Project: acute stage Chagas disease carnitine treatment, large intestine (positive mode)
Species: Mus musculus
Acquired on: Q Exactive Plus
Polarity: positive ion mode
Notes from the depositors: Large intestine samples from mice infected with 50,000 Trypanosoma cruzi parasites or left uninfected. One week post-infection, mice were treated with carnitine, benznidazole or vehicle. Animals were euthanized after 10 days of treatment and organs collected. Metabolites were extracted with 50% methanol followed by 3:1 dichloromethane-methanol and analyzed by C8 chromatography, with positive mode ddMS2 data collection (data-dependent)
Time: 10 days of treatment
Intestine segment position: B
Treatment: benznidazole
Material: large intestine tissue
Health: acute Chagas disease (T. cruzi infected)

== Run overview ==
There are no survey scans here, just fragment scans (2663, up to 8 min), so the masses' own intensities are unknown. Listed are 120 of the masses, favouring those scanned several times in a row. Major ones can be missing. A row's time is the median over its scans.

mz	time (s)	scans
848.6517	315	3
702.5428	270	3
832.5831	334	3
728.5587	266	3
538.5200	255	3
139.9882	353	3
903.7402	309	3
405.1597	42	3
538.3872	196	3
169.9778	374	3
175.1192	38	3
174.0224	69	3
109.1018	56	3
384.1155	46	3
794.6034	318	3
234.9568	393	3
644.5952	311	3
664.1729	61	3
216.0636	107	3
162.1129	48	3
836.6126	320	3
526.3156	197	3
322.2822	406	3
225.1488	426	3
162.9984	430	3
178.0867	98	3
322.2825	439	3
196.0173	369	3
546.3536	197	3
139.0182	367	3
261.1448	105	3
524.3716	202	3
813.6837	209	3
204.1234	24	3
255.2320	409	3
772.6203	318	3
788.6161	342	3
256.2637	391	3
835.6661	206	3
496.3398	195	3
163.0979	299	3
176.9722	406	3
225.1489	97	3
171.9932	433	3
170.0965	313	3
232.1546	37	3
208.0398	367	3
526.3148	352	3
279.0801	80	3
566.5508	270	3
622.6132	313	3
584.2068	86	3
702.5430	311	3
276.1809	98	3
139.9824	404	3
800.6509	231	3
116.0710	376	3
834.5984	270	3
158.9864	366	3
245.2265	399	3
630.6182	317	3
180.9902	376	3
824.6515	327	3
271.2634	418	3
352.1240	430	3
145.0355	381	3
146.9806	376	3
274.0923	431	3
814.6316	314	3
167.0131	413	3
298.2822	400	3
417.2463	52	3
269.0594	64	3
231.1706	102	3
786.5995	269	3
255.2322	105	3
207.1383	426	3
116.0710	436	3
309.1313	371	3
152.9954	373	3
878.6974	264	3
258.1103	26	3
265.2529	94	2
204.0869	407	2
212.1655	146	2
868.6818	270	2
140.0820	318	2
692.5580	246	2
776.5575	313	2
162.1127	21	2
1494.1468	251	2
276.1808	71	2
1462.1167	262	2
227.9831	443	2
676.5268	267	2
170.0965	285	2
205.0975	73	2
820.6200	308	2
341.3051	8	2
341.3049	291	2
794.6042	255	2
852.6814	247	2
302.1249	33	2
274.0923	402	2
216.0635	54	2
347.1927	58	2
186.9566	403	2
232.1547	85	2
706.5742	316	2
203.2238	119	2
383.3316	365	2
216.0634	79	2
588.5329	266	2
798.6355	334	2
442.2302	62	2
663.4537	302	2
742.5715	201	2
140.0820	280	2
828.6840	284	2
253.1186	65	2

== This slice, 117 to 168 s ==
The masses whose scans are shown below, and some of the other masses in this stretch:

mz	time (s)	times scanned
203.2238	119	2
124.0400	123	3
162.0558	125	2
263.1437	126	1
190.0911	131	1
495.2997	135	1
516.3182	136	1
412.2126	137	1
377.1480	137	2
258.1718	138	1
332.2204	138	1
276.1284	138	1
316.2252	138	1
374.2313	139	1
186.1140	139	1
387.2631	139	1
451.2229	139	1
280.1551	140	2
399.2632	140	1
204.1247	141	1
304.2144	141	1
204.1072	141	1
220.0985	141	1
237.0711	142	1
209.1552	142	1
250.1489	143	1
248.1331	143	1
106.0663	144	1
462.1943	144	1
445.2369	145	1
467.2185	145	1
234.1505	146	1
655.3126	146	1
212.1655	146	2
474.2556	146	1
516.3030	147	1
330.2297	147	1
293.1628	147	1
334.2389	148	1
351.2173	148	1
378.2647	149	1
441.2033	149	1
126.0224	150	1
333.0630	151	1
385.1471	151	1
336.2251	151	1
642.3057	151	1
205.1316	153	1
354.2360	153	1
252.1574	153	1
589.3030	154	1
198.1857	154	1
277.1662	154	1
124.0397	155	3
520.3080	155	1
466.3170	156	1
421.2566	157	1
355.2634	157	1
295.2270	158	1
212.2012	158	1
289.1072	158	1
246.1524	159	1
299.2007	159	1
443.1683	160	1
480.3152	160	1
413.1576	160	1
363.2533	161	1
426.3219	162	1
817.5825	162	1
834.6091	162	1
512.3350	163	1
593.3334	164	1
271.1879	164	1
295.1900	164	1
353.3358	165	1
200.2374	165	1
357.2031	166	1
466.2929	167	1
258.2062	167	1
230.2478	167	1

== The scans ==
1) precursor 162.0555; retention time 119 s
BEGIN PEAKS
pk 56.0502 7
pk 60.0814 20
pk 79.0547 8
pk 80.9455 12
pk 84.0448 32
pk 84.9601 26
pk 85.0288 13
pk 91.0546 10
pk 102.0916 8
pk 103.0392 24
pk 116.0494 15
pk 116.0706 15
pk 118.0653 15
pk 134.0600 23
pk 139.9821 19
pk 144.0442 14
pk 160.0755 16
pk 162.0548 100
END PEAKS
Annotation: Best ion formula, uncertain: C9H8NO2+.

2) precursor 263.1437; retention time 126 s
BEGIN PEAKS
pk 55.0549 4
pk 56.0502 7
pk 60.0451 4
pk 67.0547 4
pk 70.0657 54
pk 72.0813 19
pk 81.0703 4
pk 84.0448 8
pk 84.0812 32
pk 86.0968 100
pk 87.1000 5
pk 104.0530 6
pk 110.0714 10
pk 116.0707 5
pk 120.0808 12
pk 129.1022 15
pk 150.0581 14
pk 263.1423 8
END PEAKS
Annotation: [M+H]+ of C11H22N2O3S; a weak lead is Leu-met, CSCCC(NC(=O)C(N)CC(C)C)C(=O)O or something close to it. Likely class: Carboxylic acids and derivatives.
Peak formulas, by exact mass: 263.1423 C11H23N2O3S+ (precursor); 150.0581 C5H12NO2S+; 129.1022 C6H13N2O+; 120.0808 C8H10N+; 116.0707 C5H10NO2+; 104.0530 C4H10NS+; 86.0968 C5H12N+; 84.0812 C5H10N+; 84.0448 C4H6NO+; 81.0703 C6H9+; 72.0813 C4H10N+; 70.0657 C4H8N+; 67.0547 C5H7+; 60.0451 C2H6NO+; 56.0502 C3H6N+; 55.0549 C4H7+

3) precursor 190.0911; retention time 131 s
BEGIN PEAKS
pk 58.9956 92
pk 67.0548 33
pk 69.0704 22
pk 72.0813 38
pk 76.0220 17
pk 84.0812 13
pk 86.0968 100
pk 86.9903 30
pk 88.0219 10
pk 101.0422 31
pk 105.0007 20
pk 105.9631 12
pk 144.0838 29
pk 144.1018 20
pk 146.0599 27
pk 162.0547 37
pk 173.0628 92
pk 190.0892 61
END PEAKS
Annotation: Likely formula C8H15NO2S ([M+H]+, ion C8H16NO2S+). Likely class: Carboxylic acids and derivatives.
Peak formulas, by exact mass: 190.0892 C8H16NO2S+ (precursor); 173.0628 C8H13O2S+; 144.1018 C7H14NO2+; 144.0838 C7H14NS+; 105.0007 C3H5O2S+; 101.0422 C5H9S+; 88.0219 C3H6NS+; 86.9903 C3H3OS+; 86.0968 C5H12N+; 84.0812 C5H10N+; 76.0220 C2H6NS+; 72.0813 C4H10N+; 69.0704 C5H9+; 67.0548 C5H7+; 58.9956 C2H3S+

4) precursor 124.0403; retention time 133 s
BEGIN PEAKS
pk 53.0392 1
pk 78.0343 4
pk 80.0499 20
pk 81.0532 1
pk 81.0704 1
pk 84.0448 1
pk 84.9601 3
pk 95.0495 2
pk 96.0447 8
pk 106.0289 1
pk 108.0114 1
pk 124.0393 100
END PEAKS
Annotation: Losses from the precursor: CO to 96.0447, CO2 to 80.0499, CH2O2 to 78.0343. By mass alone: 96.0447 C5H6NO+, 80.0499 C5H6N+, 78.0343 C5H4N+.

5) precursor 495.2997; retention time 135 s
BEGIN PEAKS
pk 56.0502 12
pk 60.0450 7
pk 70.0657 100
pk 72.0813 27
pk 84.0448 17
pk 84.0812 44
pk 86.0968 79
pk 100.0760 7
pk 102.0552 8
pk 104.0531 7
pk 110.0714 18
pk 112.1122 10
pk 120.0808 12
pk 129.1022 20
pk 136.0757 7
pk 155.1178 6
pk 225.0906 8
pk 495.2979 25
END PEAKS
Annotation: Best ion formula, uncertain: C28H39N4O4+.
Peak formulas, by exact mass: 495.2979 C28H39N4O4+ (precursor); 225.0906 C15H13O2+; 155.1178 C8H15N2O+; 136.0757 C8H10NO+; 129.1022 C6H13N2O+; 120.0808 C8H10N+; 112.1122 C7H14N+; 110.0714 C5H8N3+; 102.0552 C4H8NO2+; 100.0760 C5H10NO+; 86.0968 C5H12N+; 84.0812 C5H10N+; 84.0448 C4H6NO+; 72.0813 C4H10N+; 70.0657 C4H8N+; 60.0450 C2H6NO+; 56.0502 C3H6N+

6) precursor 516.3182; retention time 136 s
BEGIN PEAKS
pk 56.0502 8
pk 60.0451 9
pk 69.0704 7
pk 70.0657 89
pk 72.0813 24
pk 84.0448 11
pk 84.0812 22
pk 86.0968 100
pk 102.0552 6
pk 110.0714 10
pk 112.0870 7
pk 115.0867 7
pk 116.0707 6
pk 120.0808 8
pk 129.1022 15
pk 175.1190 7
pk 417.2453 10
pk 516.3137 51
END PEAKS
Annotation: Tentative formulas, best first: C27H42N5O5+ 0.12. By mass alone: 120.0808 C8H10N+, 116.0707 C5H10NO2+, 115.0867 C5H11N2O+, 112.0870 C5H10N3+, 110.0714 C5H8N3+, 102.0552 C4H8NO2+, 86.0968 C5H12N+, 84.0812 C5H10N+, 84.0448 C4H6NO+, 72.0813 C4H10N+, 70.0657 C4H8N+, 69.0704 C5H9+, 60.0451 C2H6NO+, 56.0502 C3H6N+. Commonly read as 86.0968 (leucine or isoleucine immonium), 84.0812 (lysine or pipecolate immonium), 70.0657 (proline immonium), though other structures fit.

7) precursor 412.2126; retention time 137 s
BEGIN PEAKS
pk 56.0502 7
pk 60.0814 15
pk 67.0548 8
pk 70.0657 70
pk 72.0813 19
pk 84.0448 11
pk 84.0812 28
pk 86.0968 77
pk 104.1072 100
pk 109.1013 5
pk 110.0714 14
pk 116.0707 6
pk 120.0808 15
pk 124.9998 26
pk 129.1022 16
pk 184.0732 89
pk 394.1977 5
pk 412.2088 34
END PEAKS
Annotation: Best ion formula, uncertain: C17H35NO8P+.
Peak formulas, by exact mass: 412.2088 C17H35NO8P+ (precursor); 394.1977 C17H33NO7P+; 184.0732 C5H15NO4P+; 124.9998 C2H6O4P+; 120.0808 C8H10N+; 116.0707 C5H10NO2+; 109.1013 C8H13+; 104.1072 C5H14NO+; 86.0968 C5H12N+; 84.0812 C5H10N+; 84.0448 C4H6NO+; 72.0813 C4H10N+; 70.0657 C4H8N+; 67.0548 C5H7+; 60.0814 C3H10N+; 56.0502 C3H6N+

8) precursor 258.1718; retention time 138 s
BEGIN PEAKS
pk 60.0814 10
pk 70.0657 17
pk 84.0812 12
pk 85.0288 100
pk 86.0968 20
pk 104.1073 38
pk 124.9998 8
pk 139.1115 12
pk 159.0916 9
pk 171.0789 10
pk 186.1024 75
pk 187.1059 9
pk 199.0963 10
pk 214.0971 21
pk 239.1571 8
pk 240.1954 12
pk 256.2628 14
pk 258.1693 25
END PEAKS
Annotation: Likely formula C13H23NO4 ([M+H]+, ion C13H24NO4+).
Peak formulas, by exact mass: 258.1693 C13H24NO4+ (precursor); 199.0963 C10H15O4+; 139.1115 C9H15O+; 104.1073 C5H14NO+; 86.0968 C5H12N+; 85.0288 C4H5O2+; 84.0812 C5H10N+; 70.0657 C4H8N+; 60.0814 C3H10N+

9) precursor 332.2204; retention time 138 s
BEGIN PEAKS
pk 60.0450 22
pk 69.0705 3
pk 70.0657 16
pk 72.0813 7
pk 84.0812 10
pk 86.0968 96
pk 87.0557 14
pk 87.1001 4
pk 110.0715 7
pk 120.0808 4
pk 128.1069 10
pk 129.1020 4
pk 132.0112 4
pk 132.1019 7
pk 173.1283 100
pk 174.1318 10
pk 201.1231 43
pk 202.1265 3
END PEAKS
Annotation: Likely formula C15H29N3O5 ([M+H]+, ion C15H30N3O5+). Likely class: Carboxylic acids and derivatives.
Peak formulas, by exact mass: 201.1231 C9H17N2O3+; 173.1283 C8H17N2O2+; 132.1019 C6H14NO2+; 128.1069 C7H14NO+; 110.0715 C5H8N3+; 87.0557 C3H7N2O+; 86.0968 C5H12N+; 84.0812 C5H10N+; 72.0813 C4H10N+; 70.0657 C4H8N+; 60.0450 C2H6NO+
Possible structures for C15H29N3O5 [M+H]+ (probability): Ser-Ile-Ile, CCC(C)C(NC(=O)C(NC(=O)C(N)CO)C(C)CC)C(=O)O: 16%; Ser-Ile-Leu, CCC(C)C(NC(=O)C(N)CO)C(=O)NC(CC(C)C)C(=O)O: 10%; Ser-Leu-Leu, CC(C)CC(NC(=O)C(CC(C)C)NC(=O)C(N)CO)C(=O)O: 4%; Ser-Leu-Ile, CCC(C)C(NC(=O)C(CC(C)C)NC(=O)C(N)CO)C(=O)O: 4%; not listed: 66%

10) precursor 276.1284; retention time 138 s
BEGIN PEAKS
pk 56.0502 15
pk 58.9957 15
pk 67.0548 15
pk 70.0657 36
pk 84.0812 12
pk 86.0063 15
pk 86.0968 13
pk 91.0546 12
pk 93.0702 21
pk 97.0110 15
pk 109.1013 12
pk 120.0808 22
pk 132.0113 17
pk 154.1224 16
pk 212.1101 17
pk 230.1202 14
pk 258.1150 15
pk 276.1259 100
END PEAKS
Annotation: Tentatively 2-(7-carboxyheptyl)-1,3-thiazolidine-4-carboxylic acid, O=C(O)CCCCCCCC1NC(C(=O)O)CS1 (C12H21NO4S, [M+H]+).
Peak formulas, by exact mass: 276.1259 C12H22NO4S+ (precursor); 258.1150 C12H20NO3S+; 230.1202 C11H20NO2S+; 212.1101 C11H18NOS+; 154.1224 C9H16NO+; 132.0113 C4H6NO2S+; 120.0808 C8H10N+; 109.1013 C8H13+; 97.0110 C5H5S+; 93.0702 C7H9+; 91.0546 C7H7+; 86.0968 C5H12N+; 86.0063 C3H4NS+; 84.0812 C5H10N+; 70.0657 C4H8N+; 67.0548 C5H7+; 58.9957 C2H3S+; 56.0502 C3H6N+
Possible structures for C12H21NO4S [M+H]+ (probability): 2-(7-carboxyheptyl)-1,3-thiazolidine-4-carboxylic acid, O=C(O)CCCCCCCC1NC(C(=O)O)CS1: 69%; not listed: 31%

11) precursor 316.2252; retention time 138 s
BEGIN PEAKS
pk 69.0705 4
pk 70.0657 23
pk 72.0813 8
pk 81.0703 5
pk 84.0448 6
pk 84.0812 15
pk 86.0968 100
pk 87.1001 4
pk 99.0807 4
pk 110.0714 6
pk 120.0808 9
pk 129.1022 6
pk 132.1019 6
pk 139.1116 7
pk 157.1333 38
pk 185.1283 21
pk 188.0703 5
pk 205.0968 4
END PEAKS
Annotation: [M+H]+ of C15H29N3O4; a weak lead is Ala-Leu-Ile, CCC(C)C(NC(=O)C(CC(C)C)NC(=O)C(C)N)C(=O)O or something close to it.
Peak formulas, by exact mass: 185.1283 C9H17N2O2+; 157.1333 C8H17N2O+; 139.1116 C9H15O+; 132.1019 C6H14NO2+; 129.1022 C6H13N2O+; 120.0808 C8H10N+; 110.0714 C5H8N3+; 86.0968 C5H12N+; 84.0812 C5H10N+; 84.0448 C4H6NO+; 81.0703 C6H9+; 72.0813 C4H10N+; 70.0657 C4H8N+; 69.0705 C5H9+

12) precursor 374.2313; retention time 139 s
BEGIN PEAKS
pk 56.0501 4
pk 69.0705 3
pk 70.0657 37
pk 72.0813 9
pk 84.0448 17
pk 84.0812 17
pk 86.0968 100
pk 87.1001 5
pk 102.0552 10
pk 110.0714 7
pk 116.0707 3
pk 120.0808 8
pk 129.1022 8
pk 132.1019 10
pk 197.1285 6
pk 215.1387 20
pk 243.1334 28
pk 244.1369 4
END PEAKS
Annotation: By mass alone: 120.0808 C8H10N+, 110.0714 C5H8N3+, 102.0552 C4H8NO2+, 86.0968 C5H12N+, 84.0812 C5H10N+, 84.0448 C4H6NO+, 72.0813 C4H10N+, 70.0657 C4H8N+. Commonly read as 86.0968 (leucine or isoleucine immonium), 84.0812 (lysine or pipecolate immonium), 84.0448 (glutamate or glutamine fragment), though other structures fit.

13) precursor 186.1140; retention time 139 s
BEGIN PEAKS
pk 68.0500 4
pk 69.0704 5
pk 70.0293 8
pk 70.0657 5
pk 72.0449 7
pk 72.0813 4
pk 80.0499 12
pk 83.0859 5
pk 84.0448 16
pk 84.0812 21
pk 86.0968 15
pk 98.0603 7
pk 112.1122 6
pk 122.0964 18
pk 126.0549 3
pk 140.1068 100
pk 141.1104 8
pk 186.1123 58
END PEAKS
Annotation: By mass alone: 122.0964 C8H12N+, 112.1122 C7H14N+, 98.0603 C5H8NO+, 86.0968 C5H12N+, 84.0812 C5H10N+, 84.0448 C4H6NO+, 80.0499 C5H6N+, 72.0449 C3H6NO+, 70.0657 C4H8N+, 70.0293 C3H4NO+, 69.0704 C5H9+. Commonly read as 86.0968 (leucine or isoleucine immonium), 84.0812 (lysine or pipecolate immonium), 84.0448 (glutamate or glutamine fragment), though other structures fit.

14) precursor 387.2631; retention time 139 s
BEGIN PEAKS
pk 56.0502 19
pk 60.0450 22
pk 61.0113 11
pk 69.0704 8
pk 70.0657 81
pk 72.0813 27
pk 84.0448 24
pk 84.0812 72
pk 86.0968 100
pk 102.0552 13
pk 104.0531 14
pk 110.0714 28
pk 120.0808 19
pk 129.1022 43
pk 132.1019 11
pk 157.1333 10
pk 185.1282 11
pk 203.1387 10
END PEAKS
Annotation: Likely formula C18H34N4O5 ([M+H]+, ion C18H35N4O5+).
Peak formulas, by exact mass: 203.1387 C9H19N2O3+; 185.1282 C9H17N2O2+; 157.1333 C8H17N2O+; 132.1019 C6H14NO2+; 129.1022 C6H13N2O+; 120.0808 C8H10N+; 110.0714 C5H8N3+; 102.0552 C4H8NO2+; 86.0968 C5H12N+; 84.0812 C5H10N+; 84.0448 C4H6NO+; 72.0813 C4H10N+; 70.0657 C4H8N+; 69.0704 C5H9+; 60.0450 C2H6NO+; 56.0502 C3H6N+
Possible structures for C18H34N4O5 [M+H]+ (probability): CCC(C)C(N)C(=O)NC(C)C(=O)NC(C)C(=O)NC(C(=O)O)C(C)CC: 9%; CCC(C)C(NC(=O)C(NC(=O)C(C)NC(=O)C(C)N)C(C)CC)C(=O)O: 6%; CCC(C)C(NC(=O)C(C)NC(=O)C(C)NC(=O)C(N)CC(C)C)C(=O)O (in silico): 3%; not listed: 82%

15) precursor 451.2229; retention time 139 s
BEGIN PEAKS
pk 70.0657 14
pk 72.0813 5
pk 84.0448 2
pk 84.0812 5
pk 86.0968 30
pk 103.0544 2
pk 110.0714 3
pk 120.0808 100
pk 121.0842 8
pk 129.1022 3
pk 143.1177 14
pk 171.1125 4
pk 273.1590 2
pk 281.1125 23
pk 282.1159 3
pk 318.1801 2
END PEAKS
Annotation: By mass alone: 120.0808 C8H10N+, 86.0968 C5H12N+, 84.0812 C5H10N+, 70.0657 C4H8N+. Commonly read as 120.0808 (phenylalanine immonium), 86.0968 (leucine or isoleucine immonium), though other structures fit.

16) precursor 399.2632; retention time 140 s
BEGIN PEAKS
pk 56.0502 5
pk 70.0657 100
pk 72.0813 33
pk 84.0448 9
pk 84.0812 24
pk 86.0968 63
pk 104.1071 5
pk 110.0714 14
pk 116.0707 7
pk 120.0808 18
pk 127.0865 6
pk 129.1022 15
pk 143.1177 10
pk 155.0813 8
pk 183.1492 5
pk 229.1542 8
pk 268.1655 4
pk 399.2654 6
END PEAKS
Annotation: Tentative formulas, best first: C24H35N2O3+ 0.26. By mass alone: 120.0808 C8H10N+, 116.0707 C5H10NO2+, 110.0714 C5H8N3+, 104.1071 C5H14NO+, 86.0968 C5H12N+, 84.0812 C5H10N+, 84.0448 C4H6NO+, 72.0813 C4H10N+, 70.0657 C4H8N+, 56.0502 C3H6N+. Commonly read as 120.0808 (phenylalanine immonium), 84.0812 (lysine or pipecolate immonium), 70.0657 (proline immonium), though other structures fit.

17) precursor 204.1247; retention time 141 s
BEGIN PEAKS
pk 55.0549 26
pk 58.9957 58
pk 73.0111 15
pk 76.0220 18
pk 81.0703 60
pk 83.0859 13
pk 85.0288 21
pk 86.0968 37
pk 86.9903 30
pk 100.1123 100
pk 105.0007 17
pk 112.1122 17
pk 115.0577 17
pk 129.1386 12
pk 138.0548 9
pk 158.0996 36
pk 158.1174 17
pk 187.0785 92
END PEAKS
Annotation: Best ion formula, uncertain: C9H18NO4+.

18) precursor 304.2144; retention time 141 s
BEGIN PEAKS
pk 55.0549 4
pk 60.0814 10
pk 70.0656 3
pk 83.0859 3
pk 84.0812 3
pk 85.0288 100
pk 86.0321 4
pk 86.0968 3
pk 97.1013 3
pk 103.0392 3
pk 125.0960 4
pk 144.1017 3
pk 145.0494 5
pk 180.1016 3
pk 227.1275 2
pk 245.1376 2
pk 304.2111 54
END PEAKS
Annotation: By mass alone: 85.0288 C4H5O2+, 60.0814 C3H10N+. Commonly read as 85.0288 (the acylcarnitine marker), though other structures fit.

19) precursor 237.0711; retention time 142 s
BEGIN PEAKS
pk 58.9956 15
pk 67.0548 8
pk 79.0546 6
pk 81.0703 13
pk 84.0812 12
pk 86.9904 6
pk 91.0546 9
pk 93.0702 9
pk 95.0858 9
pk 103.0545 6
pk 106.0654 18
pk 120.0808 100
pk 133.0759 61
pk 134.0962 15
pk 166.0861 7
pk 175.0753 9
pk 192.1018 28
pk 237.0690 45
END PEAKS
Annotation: By mass alone: 133.0759 C8H9N2+, 120.0808 C8H10N+, 106.0654 C7H8N+, 103.0545 C8H7+, 95.0858 C7H11+, 93.0702 C7H9+, 91.0546 C7H7+, 84.0812 C5H10N+, 81.0703 C6H9+, 79.0546 C6H7+, 67.0548 C5H7+. Commonly read as 120.0808 (phenylalanine immonium), though other structures fit.

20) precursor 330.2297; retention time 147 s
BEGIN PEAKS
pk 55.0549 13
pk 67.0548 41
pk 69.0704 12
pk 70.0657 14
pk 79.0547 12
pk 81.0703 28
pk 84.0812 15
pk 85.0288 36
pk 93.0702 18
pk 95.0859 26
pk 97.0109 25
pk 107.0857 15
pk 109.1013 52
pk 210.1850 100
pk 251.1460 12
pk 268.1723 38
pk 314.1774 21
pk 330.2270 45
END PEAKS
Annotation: Ion formula C17H32NO5+; adduct and structure open.
Peak formulas, by exact mass: 330.2270 C17H32NO5+ (precursor); 210.1850 C13H24NO+; 109.1013 C8H13+; 107.0857 C8H11+; 95.0859 C7H11+; 93.0702 C7H9+; 85.0288 C4H5O2+; 84.0812 C5H10N+; 81.0703 C6H9+; 79.0547 C6H7+; 70.0657 C4H8N+; 69.0704 C5H9+; 67.0548 C5H7+; 55.0549 C4H7+

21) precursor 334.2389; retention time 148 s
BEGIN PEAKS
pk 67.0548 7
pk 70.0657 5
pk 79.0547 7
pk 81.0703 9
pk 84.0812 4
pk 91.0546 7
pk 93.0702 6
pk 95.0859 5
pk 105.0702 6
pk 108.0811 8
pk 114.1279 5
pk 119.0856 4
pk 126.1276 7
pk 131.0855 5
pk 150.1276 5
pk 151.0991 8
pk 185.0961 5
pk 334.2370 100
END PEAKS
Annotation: Best ion formula, uncertain: C20H32NO3+.
Peak formulas, by exact mass: 334.2370 C20H32NO3+ (precursor); 151.0991 C9H13NO+•; 150.1276 C10H16N+; 131.0855 C10H11+; 126.1276 C8H16N+; 119.0856 C9H11+; 114.1279 C7H16N+; 108.0811 C7H10N+; 105.0702 C8H9+; 95.0859 C7H11+; 93.0702 C7H9+; 91.0546 C7H7+; 84.0812 C5H10N+; 81.0703 C6H9+; 79.0547 C6H7+; 70.0657 C4H8N+; 67.0548 C5H7+

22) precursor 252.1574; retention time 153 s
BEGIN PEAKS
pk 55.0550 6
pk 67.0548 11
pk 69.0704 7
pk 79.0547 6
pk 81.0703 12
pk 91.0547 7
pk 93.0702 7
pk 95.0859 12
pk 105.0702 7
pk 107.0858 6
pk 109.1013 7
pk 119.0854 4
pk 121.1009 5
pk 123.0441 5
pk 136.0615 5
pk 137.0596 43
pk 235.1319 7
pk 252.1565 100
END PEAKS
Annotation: Ion formula C12H23NNaO3+; adduct and structure open. Another ion of the same compound would help confirm this.
Peak formulas, by exact mass: 252.1565 C12H23NNaO3+ (precursor); 235.1319 C12H20NaO3+; 137.0596 C8H9O2+; 123.0441 C7H7O2+; 121.1009 C9H13+; 119.0854 C9H11+; 109.1013 C8H13+; 107.0858 C8H11+; 105.0702 C8H9+; 95.0859 C7H11+; 93.0702 C7H9+; 91.0547 C7H7+; 81.0703 C6H9+; 79.0547 C6H7+; 69.0704 C5H9+; 67.0548 C5H7+; 55.0550 C4H7+

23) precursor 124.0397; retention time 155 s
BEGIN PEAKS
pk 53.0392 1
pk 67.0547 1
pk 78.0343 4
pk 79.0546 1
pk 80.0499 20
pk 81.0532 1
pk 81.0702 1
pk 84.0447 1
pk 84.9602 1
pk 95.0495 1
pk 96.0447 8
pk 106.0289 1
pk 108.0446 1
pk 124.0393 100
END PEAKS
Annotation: Ion formula C6H6NO2+; adduct and structure open. Likely class: Pyridines and derivatives.
Peak formulas, by exact mass: 124.0393 C6H6NO2+ (precursor); 106.0289 C6H4NO+; 96.0447 C5H6NO+; 80.0499 C5H6N+; 78.0343 C5H4N+

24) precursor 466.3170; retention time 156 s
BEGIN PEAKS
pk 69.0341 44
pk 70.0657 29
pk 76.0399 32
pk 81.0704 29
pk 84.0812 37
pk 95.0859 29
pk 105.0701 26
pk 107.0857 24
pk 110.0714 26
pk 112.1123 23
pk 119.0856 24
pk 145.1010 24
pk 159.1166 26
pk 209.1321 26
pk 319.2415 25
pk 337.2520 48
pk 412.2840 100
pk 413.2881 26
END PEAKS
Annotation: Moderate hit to glycocholic acid, CC(CCC(=O)NCC(=O)O)C1CCC2C3C(O)CC4CC(O)CCC4(C)C3CC(O)C12C; C26H43NO6 as [M+H]+. The formula is firmer than the structure. Belongs to Steroids and steroid derivatives.
Peak formulas, by exact mass: 412.2840 C26H38NO3+; 337.2520 C24H33O+; 319.2415 C24H31+; 209.1321 C16H17+; 159.1166 C12H15+; 145.1010 C11H13+; 119.0856 C9H11+; 107.0857 C8H11+; 105.0701 C8H9+; 95.0859 C7H11+; 81.0704 C6H9+; 76.0399 C2H6NO2+

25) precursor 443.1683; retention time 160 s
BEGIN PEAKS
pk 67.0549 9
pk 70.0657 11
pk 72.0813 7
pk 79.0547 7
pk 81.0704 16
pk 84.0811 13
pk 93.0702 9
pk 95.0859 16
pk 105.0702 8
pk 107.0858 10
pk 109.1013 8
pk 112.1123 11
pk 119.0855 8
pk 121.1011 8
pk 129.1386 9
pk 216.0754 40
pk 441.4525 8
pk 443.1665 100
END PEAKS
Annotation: Tentative formulas, best first: C19H27N2O10+ 0.08. By mass alone: 129.1386 C7H17N2+, 121.1011 C9H13+, 119.0855 C9H11+, 112.1123 C7H14N+, 109.1013 C8H13+, 107.0858 C8H11+, 105.0702 C8H9+, 95.0859 C7H11+, 93.0702 C7H9+, 84.0811 C5H10N+, 81.0704 C6H9+, 79.0547 C6H7+, 72.0813 C4H10N+, 70.0657 C4H8N+, 67.0549 C5H7+. Commonly read as 84.0811 (lysine or pipecolate immonium), 70.0657 (proline immonium), though other structures fit.

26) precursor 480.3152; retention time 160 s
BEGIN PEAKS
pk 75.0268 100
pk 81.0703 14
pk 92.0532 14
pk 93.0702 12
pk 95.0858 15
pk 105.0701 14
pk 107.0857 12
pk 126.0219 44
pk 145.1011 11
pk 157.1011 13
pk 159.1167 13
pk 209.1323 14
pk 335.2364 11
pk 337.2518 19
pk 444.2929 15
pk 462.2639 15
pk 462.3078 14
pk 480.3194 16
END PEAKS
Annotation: Likely formula C27H45NO4S ([M+H]+, ion C27H46NO4S+).
Peak formulas, by exact mass: 480.3194 C27H46NO4S+ (precursor); 444.2929 C27H42NO2S+; 337.2518 C24H33O+; 335.2364 C24H31O+; 209.1323 C16H17+; 159.1167 C12H15+; 157.1011 C12H13+; 145.1011 C11H13+; 126.0219 C2H8NO3S+; 107.0857 C8H11+; 105.0701 C8H9+; 95.0858 C7H11+; 93.0702 C7H9+; 92.0532 C3H10NS+; 81.0703 C6H9+; 75.0268 C3H7S+
Possible structures for C27H45NO4S [M+H]+ (probability): CSCCNC(=O)CCC(C)C1CCC2C3C(O)CC4CC(O)CCC4(C)C3CC(=O)C12C (in silico): 14%; not listed: 86%

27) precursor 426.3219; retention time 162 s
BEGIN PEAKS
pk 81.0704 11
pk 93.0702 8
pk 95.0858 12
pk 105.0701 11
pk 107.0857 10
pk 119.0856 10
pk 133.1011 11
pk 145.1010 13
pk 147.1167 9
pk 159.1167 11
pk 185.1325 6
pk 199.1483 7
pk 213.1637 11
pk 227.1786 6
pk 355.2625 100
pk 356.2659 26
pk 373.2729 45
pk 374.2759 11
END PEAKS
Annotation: Putatively cholic acid (C24H40O5, [M+NH4]+): CC(CCC(=O)O)C1CCC2C3C(O)CC4CC(O)CCC4(C)C3CC(O)C12C.
Peak formulas, by exact mass: 373.2729 C24H37O3+; 355.2625 C24H35O2+; 213.1637 C16H21+; 199.1483 C15H19+; 185.1325 C14H17+; 159.1167 C12H15+; 147.1167 C11H15+; 145.1010 C11H13+; 133.1011 C10H13+; 119.0856 C9H11+; 107.0857 C8H11+; 105.0701 C8H9+; 95.0858 C7H11+; 93.0702 C7H9+; 81.0704 C6H9+

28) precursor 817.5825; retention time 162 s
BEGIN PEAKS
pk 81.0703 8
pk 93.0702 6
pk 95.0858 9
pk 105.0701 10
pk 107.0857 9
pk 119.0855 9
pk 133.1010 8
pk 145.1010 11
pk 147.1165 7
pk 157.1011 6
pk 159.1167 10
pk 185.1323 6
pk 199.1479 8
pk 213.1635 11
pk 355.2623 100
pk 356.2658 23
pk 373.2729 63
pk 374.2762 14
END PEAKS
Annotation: Elutes with scan 27, and the two masses fit one molecule, C24H40O5, as [M+NH4]+ there and [2M+H]+ here. That would make the ion C48H81O10+.
Peak formulas, by exact mass: 373.2729 C24H37O3+; 355.2623 C24H35O2+; 213.1635 C16H21+; 199.1479 C15H19+; 185.1323 C14H17+; 159.1167 C12H15+; 157.1011 C12H13+; 147.1165 C11H15+; 145.1010 C11H13+; 133.1010 C10H13+; 119.0855 C9H11+; 107.0857 C8H11+; 105.0701 C8H9+; 95.0858 C7H11+; 93.0702 C7H9+; 81.0703 C6H9+

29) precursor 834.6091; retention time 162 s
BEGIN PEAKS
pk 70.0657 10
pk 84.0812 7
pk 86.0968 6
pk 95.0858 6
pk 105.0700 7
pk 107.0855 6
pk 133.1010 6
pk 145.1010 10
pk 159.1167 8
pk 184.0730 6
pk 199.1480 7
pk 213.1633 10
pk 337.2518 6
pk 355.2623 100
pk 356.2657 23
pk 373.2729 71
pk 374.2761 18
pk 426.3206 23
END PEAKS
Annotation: Comes out with scan 27, and the two masses fit one molecule, C24H40O5, as [M+NH4]+ there and [2M+NH4]+ here. That would make the ion C48H84NO10+.
Peak formulas, by exact mass: 426.3206 C24H44NO5+; 373.2729 C24H37O3+; 355.2623 C24H35O2+; 337.2518 C24H33O+; 213.1633 C16H21+; 199.1480 C15H19+; 159.1167 C12H15+; 145.1010 C11H13+; 133.1010 C10H13+; 107.0855 C8H11+; 105.0700 C8H9+; 95.0858 C7H11+

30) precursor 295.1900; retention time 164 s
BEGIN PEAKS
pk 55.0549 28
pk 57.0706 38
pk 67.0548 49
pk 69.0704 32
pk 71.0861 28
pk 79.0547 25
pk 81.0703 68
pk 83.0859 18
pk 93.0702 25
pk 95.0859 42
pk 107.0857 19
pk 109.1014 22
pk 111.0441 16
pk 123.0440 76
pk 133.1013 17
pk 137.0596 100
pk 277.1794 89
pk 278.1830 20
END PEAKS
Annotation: Ion formula C17H27O4+; adduct and structure open.
Peak formulas, by exact mass: 277.1794 C17H25O3+; 137.0596 C8H9O2+; 133.1013 C10H13+; 123.0440 C7H7O2+; 111.0441 C6H7O2+; 109.1014 C8H13+; 107.0857 C8H11+; 95.0859 C7H11+; 93.0702 C7H9+; 83.0859 C6H11+; 81.0703 C6H9+; 79.0547 C6H7+; 71.0861 C5H11+; 69.0704 C5H9+; 67.0548 C5H7+; 57.0706 C4H9+; 55.0549 C4H7+

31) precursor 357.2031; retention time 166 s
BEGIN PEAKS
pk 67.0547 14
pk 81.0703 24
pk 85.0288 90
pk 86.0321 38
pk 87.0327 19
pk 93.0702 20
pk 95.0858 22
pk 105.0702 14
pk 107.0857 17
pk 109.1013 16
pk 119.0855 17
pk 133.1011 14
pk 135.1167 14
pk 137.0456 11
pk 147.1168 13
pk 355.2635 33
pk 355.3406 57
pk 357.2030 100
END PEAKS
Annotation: Ion formula C20H30NaO4+; adduct and structure open. Another ion of the same compound would help confirm this.
Peak formulas, by exact mass: 357.2030 C20H30NaO4+ (precursor); 147.1168 C11H15+; 135.1167 C10H15+; 133.1011 C10H13+; 119.0855 C9H11+; 109.1013 C8H13+; 107.0857 C8H11+; 105.0702 C8H9+; 95.0858 C7H11+; 93.0702 C7H9+; 85.0288 C4H5O2+; 81.0703 C6H9+; 67.0547 C5H7+

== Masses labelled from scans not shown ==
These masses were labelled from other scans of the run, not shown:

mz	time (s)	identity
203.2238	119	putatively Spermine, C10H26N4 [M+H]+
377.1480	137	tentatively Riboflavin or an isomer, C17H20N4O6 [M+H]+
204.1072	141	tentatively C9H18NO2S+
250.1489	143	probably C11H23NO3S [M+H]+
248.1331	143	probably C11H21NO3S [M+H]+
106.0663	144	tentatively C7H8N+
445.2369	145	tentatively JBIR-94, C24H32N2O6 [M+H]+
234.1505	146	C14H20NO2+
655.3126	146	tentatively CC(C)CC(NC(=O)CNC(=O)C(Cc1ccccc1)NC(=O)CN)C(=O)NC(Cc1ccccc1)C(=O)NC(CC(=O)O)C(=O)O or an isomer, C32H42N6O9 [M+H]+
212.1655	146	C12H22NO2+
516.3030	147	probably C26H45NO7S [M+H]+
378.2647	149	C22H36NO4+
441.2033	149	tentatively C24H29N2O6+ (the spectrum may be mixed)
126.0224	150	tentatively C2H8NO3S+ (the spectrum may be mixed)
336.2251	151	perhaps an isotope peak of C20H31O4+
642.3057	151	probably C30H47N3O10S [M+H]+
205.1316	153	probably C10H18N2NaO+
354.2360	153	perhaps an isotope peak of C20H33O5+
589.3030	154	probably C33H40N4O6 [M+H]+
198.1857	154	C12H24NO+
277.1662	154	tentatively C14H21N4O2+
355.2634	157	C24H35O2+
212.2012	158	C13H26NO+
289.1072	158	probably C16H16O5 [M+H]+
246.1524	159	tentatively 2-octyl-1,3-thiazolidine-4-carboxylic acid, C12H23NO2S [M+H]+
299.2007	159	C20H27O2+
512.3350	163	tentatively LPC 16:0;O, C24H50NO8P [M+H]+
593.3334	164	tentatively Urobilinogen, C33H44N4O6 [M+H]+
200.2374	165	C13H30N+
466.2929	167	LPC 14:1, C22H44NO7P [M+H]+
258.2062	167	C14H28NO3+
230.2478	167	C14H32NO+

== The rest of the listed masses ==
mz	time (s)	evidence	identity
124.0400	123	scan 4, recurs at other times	unassigned (perhaps background, or a peak's tail)
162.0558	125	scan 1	tentatively C9H8NO2+
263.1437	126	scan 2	tentatively Leu-met or an isomer, C11H22N2O3S [M+H]+
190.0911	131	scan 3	probably C8H15NO2S [M+H]+
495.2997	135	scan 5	tentatively C28H39N4O4+
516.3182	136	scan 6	unassigned
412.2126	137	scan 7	tentatively C17H35NO8P+
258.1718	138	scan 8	probably C13H23NO4 [M+H]+
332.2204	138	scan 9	probably C15H29N3O5 [M+H]+
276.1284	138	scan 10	tentatively 2-(7-carboxyheptyl)-1,3-thiazolidine-4-carboxylic acid, C12H21NO4S [M+H]+
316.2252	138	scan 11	tentatively Ala-Leu-Ile or an isomer, C15H29N3O4 [M+H]+
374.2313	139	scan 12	unassigned
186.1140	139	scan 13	unassigned
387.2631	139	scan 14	probably C18H34N4O5 [M+H]+
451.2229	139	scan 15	unassigned
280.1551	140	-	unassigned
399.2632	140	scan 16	unassigned
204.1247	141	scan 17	tentatively C9H18NO4+
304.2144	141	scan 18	unassigned
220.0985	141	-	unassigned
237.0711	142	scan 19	unassigned
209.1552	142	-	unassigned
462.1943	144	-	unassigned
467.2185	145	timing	probably [M+Na]+ of the molecule that gives 445.2369 (tentatively JBIR-94)
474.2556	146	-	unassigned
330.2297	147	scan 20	C17H32NO5+
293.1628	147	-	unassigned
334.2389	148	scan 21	tentatively C20H32NO3+
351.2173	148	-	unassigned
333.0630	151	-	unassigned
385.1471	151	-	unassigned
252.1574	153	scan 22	probably C12H23NNaO3+
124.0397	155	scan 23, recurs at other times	C6H6NO2+ (perhaps background, or a peak's tail)
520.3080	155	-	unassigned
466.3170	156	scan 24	tentatively glycocholic acid or an isomer, C26H43NO6 [M+H]+
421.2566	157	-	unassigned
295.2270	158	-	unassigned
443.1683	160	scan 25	unassigned
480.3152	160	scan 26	probably C27H45NO4S [M+H]+
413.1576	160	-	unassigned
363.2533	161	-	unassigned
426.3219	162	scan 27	putatively cholic acid, C24H40O5 [M+NH4]+
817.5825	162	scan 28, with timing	probably [2M+H]+ of the molecule that gives 426.3219 (putatively cholic acid)
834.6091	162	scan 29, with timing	probably [2M+NH4]+ of the molecule that gives 426.3219 (putatively cholic acid)
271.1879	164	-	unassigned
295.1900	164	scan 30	C17H27O4+
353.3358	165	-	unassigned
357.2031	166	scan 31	probably C20H30NaO4+

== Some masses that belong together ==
- At 145 s, 2 masses probably come from one molecule, tentatively JBIR-94 (C24H32N2O6): 445.2369 [M+H]+ and 467.2185 [M+Na]+.
- At 162 s, 3 masses probably come from one molecule, putatively cholic acid (C24H40O5): 426.3219 [M+NH4]+, 817.5825 [2M+H]+ and 834.6091 [2M+NH4]+.